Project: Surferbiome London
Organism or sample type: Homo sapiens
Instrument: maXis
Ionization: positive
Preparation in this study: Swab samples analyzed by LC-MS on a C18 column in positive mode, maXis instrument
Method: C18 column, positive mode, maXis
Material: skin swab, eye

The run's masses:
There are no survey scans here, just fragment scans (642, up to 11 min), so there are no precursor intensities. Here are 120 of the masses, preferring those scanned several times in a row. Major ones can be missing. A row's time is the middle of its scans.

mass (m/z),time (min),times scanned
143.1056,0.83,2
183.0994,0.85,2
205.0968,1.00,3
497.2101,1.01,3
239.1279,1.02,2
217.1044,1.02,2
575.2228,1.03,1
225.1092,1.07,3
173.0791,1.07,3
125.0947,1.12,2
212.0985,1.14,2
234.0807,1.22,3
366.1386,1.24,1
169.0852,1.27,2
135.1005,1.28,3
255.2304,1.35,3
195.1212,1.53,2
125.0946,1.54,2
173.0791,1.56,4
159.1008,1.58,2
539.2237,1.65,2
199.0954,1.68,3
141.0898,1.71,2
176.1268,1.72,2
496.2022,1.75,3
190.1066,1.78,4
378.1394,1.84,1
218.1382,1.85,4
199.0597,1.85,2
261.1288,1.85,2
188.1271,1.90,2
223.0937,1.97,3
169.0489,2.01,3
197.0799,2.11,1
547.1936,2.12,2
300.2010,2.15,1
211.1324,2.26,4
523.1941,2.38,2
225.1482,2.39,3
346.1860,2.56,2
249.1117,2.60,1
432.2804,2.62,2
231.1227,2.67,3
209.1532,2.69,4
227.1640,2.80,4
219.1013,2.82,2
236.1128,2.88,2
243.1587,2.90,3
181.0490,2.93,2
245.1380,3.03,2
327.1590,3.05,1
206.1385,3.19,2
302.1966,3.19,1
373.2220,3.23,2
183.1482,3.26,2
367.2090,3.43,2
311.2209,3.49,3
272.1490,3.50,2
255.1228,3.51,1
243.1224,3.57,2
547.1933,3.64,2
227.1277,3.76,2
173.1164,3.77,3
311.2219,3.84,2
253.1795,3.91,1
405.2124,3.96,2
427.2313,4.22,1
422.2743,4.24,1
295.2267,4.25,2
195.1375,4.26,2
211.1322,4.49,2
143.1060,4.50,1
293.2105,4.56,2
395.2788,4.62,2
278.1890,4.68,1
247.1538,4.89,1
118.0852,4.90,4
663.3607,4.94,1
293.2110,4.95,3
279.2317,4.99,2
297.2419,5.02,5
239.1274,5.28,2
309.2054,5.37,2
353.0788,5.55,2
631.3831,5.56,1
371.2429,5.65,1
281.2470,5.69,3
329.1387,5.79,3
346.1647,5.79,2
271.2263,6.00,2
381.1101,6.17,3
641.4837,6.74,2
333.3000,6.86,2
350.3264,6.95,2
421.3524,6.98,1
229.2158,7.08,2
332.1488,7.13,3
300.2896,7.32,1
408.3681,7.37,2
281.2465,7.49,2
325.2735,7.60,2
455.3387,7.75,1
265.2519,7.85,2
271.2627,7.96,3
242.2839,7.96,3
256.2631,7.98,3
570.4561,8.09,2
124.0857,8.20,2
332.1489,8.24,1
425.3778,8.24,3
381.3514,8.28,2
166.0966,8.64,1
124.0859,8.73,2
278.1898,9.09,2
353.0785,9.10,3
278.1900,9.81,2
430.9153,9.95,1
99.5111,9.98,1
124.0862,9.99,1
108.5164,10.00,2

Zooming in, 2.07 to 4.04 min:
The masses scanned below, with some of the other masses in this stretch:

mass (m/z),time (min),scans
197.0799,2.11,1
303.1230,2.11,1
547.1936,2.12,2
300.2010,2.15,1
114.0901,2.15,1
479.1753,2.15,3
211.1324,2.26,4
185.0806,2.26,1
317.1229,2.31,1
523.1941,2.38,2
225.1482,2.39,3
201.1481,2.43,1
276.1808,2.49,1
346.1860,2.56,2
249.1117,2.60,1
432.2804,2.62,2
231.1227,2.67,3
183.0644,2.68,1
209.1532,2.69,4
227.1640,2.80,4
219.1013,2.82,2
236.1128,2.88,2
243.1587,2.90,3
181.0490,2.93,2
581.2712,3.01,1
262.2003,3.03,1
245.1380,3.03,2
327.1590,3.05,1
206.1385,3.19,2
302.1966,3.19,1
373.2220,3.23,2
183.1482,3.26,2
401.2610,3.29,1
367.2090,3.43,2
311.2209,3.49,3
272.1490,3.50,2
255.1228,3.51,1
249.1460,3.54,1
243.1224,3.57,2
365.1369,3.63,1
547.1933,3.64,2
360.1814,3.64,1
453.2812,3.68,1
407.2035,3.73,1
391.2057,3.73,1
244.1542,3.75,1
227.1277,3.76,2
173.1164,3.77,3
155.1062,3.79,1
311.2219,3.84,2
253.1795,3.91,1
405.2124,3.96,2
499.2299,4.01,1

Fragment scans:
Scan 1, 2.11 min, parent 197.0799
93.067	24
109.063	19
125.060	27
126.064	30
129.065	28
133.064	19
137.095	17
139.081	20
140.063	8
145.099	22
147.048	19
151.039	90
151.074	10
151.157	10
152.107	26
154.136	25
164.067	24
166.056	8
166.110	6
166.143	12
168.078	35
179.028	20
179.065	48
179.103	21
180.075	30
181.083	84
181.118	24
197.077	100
Losses from the precursor: CH2O2 to 151.074, CH2O2 + H2O to 133.064. Fragments with one fitting formula: 125.060 C7H9O2+. Formula: undetermined. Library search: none.

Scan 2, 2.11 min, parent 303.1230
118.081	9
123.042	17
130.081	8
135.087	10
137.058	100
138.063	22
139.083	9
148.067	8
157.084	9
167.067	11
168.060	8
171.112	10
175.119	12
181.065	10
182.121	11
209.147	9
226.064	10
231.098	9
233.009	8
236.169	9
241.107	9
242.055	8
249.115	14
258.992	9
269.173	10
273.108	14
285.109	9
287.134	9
Ion formula C17H19O5+; adduct and structure open. This scan alone may not settle the call. Much of the strong signal is not assigned to this ion.

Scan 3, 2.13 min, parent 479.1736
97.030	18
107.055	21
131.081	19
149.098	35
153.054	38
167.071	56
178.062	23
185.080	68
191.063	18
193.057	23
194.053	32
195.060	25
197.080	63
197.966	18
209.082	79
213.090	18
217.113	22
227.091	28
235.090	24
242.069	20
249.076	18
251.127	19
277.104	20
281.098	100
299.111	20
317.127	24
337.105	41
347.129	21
Best ion formula, uncertain: C20H31O13+.

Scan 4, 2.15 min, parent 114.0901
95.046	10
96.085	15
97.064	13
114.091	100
Best ion formula, uncertain: C6H12NO+.

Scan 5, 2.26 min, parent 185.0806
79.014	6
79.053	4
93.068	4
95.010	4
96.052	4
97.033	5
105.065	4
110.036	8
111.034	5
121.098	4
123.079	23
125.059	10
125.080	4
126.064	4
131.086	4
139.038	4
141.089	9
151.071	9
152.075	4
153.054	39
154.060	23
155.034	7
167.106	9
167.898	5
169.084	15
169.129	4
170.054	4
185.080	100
C9H13O4+; most likely C9H12O4 as [M+H]+. No structure assigned.

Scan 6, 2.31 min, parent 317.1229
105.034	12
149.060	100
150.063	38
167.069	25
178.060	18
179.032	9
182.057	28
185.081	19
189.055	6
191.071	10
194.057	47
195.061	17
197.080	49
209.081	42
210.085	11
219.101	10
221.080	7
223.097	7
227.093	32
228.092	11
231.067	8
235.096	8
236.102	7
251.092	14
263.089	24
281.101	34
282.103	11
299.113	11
C14H21O8+; most likely C14H20O8 as [M+H]+. No structure assigned. Estimated probability 0.88.
Peaks: 149.060 = C9H9O2+; 167.069 = C9H11O3+; 182.057 = C9H10O4+•; 185.081 = C9H13O4+; 189.055 = C11H9O3+; 194.057 = C10H10O4+•; 197.080 = C10H13O4+; 209.081 = C11H13O4+; 219.101 = C13H15O3+; 221.080 = C12H13O4+; 235.096 = C13H15O4+; 263.089 = C14H15O5+ (3 H2O lost); 281.101 = C14H17O6+ (2 H2O lost); 299.113 = C14H19O7+ (H2O lost)

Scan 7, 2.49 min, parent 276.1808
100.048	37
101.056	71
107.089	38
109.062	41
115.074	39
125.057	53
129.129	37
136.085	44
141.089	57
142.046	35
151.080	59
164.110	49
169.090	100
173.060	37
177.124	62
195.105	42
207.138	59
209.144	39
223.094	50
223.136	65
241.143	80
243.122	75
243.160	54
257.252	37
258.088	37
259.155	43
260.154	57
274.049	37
Best ion formula, uncertain: C13H26NO5+. This scan alone may not settle the call. Much of the strong signal is not assigned to this ion.

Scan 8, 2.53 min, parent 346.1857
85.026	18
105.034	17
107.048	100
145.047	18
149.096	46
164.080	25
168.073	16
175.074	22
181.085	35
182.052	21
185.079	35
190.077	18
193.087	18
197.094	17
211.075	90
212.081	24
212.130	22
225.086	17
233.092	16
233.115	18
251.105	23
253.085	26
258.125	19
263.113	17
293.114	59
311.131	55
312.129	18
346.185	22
Ion formula C16H28NO7+; adduct and structure open. This scan alone may not settle the call. Much of the strong signal is not assigned to this ion.

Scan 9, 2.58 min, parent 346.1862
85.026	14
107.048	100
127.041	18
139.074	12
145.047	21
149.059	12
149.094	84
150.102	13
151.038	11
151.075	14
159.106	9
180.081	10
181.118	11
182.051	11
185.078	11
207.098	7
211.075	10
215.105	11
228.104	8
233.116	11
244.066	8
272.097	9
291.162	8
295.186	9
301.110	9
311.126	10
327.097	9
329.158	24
C16H28NO7+; most likely C16H24O7 as [M+NH4]+. No structure assigned. Estimated probability 0.98.
Ranked candidates for C16H24O7 [M+NH4]+: Rhododendrin, CC(CCc1ccc(O)cc1)OC1OC(CO)C(O)C(O)C1O 0.31; CC(O)CCc1ccc(OC2OC(CO)C(O)C(O)C2O)cc1 0.21; CC(CCc1ccc(O)cc1)OC1C(CO)OC(O)C(O)C1O 0.05; CC(CCc1ccc(O)cc1)OCC1OC(O)C(O)C(O)C1O 0.04; CC(CCc1ccc(O)cc1)OC1C(O)OC(CO)C(O)C1O 0.03; other 0.36
Peaks: 107.048 = C7H7O+; 149.059 = C9H9O2+; 151.038 = C8H7O3+; 151.075 = C9H11O2+; 180.081 = C13H10N+; 215.105 = C14H15O2+; 233.116 = C14H17O3+; 329.158 = C16H25O7+ (NH3 lost)

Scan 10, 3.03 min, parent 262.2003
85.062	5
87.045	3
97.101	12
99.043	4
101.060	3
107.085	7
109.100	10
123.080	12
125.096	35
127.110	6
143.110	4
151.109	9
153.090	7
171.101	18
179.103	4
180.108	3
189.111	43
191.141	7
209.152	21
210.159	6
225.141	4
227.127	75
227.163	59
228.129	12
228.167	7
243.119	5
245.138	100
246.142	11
Best ion formula, uncertain: C13H28NO4+. Much of the strong signal is not assigned to this ion.

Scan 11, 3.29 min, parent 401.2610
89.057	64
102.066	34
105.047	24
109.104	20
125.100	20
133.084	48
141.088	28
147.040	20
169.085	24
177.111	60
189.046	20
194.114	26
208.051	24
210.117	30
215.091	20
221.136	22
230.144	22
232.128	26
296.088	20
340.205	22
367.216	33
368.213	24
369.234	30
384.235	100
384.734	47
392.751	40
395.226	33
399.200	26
Losses from the precursor: CH4O to 369.234. Formula: undetermined. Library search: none.

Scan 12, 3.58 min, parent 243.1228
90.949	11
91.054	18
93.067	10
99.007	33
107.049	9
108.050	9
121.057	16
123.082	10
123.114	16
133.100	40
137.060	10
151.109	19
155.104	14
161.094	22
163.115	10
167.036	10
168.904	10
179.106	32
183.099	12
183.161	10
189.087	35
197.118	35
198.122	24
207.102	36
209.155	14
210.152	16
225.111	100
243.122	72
Ion formula C12H19O5+; adduct and structure open. Estimated probability 0.96.
Peaks: 91.054 = C7H7+; 99.007 = C4H3O3+; 107.049 = C7H7O+; 133.100 = C10H13+; 179.106 = C11H15O2+ (CH2O2 + H2O lost); 207.102 = C12H15O3+ (2 H2O lost); 225.111 = C12H17O4+ (H2O lost); 243.122 = precursor

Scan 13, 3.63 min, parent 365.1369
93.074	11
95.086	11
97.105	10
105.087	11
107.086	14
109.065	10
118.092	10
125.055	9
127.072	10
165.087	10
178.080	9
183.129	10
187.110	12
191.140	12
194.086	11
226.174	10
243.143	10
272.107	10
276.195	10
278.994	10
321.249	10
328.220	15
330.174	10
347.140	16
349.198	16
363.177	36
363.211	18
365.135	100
Best ion formula, uncertain: C20H22NaO5+. This scan alone may not settle the call.

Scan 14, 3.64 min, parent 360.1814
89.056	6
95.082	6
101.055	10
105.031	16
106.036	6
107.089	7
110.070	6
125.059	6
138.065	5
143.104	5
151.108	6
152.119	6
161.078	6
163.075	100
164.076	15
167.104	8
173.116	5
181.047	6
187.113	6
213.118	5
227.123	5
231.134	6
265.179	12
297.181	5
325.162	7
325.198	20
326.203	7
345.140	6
Ion formula C20H26NO5+; adduct and structure open. Estimated probability 0.95.
Peaks: 125.059 = C7H9O2+; 163.075 = C10H11O2+; 173.116 = C9H17O3+

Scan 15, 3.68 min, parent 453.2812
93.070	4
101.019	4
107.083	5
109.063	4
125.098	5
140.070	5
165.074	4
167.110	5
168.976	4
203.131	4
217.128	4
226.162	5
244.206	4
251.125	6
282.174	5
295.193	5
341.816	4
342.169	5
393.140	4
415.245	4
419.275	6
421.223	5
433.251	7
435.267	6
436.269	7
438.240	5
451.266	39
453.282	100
Losses from the precursor: H2O to 435.267. Fragments with one fitting formula: 140.070 C7H10NO2+, 93.070 C7H9+. Formula: undetermined. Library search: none.

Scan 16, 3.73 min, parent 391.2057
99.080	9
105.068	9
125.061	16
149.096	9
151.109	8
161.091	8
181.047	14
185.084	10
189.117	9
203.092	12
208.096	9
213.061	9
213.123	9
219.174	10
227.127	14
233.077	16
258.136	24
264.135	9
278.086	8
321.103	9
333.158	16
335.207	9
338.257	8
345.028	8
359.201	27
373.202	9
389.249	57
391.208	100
Fragments with one fitting formula: 161.091 C6H13N2O3+, 149.096 C10H13O+. Formula: undetermined. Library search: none.

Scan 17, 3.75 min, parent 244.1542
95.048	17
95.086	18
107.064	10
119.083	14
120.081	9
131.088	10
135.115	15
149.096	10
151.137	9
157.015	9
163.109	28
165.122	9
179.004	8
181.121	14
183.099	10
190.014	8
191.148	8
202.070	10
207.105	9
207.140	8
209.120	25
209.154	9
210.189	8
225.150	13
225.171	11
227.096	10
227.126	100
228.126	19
Ion formula C12H22NO4+; adduct and structure open.

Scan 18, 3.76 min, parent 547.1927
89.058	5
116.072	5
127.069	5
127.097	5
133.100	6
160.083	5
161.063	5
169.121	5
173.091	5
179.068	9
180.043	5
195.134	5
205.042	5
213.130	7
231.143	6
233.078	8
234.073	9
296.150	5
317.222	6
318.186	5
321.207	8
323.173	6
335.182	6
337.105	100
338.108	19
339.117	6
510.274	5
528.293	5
Fragments with one fitting formula: 173.091 C7H13N2O3+, 133.100 C10H13+. Formula: undetermined. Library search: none.

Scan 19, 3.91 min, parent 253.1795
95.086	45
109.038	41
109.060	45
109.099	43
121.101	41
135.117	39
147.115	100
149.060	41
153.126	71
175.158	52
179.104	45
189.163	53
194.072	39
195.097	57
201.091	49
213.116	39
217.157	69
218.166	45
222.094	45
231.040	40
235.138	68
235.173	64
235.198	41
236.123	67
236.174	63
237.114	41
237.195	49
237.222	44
Best ion formula, uncertain: C15H25O3+. Much of the strong signal is not assigned to this ion.

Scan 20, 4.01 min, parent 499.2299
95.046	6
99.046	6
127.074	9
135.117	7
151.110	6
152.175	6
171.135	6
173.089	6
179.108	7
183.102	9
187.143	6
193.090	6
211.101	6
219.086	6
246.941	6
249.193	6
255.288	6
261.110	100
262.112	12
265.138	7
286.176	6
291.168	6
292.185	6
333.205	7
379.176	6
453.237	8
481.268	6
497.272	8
Best ion formula, uncertain: C26H36NaO8+. Estimated probability 0.80.
Peaks: 95.046 = C4H8NaO+; 127.074 = C7H11O2+; 135.117 = C10H15+; 151.110 = C10H15O+; 219.086 = C9H15O6+; 265.138 = C13H22NaO4+; 333.205 = C20H29O4+; 379.176 = C20H27O7+

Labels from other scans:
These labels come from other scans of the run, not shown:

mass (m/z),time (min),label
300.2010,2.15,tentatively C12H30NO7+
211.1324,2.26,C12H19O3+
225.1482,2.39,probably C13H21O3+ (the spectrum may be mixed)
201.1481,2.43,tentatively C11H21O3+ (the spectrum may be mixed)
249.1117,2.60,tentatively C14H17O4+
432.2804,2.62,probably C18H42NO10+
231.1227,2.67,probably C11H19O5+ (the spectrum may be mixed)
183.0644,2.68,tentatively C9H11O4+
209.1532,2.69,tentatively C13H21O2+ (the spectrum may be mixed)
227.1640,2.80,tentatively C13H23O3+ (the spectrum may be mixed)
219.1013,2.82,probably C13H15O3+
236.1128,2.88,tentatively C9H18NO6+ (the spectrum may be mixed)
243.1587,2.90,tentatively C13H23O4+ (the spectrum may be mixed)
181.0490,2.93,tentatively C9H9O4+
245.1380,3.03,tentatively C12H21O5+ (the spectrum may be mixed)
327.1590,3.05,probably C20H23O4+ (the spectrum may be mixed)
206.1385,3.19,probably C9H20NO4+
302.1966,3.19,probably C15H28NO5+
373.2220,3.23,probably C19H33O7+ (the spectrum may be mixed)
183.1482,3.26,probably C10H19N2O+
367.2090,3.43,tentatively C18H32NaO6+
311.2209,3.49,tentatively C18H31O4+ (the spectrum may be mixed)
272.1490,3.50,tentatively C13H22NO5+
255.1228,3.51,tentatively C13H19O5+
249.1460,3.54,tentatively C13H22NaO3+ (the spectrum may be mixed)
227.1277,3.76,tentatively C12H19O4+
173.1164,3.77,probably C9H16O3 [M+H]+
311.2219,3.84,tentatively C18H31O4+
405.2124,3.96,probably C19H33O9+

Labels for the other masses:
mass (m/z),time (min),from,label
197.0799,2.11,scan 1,unknown
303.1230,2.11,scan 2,probably C17H19O5+ (the spectrum may be mixed)
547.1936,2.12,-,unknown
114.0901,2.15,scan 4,tentatively C6H12NO+
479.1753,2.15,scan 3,tentatively C20H31O13+
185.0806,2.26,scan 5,probably C9H12O4 [M+H]+
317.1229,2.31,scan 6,probably C14H20O8 [M+H]+
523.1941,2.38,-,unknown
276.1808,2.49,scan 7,tentatively C13H26NO5+ (the spectrum may be mixed)
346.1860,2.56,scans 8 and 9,probably C16H24O7 [M+NH4]+
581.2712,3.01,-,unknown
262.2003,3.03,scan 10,tentatively C13H28NO4+ (the spectrum may be mixed)
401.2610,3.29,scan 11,unknown
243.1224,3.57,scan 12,C12H19O5+
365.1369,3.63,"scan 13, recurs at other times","tentatively C20H22NaO5+ (perhaps background, or a peak's tail)"
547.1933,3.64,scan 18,unknown
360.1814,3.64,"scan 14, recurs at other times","C20H26NO5+ (perhaps background, or a peak's tail)"
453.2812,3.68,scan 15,unknown
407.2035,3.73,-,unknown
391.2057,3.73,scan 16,unknown
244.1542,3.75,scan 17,probably C12H22NO4+
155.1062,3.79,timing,probably [M+H-H2O]+ of the molecule that gives 173.1164 (C9H16O3)
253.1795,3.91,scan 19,tentatively C15H25O3+ (the spectrum may be mixed)
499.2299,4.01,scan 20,tentatively C26H36NaO8+

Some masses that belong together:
- At 3.77 min, 2 masses probably come from one molecule, C9H16O3: 173.1164 [M+H]+ and 155.1062 [M+H-H2O]+.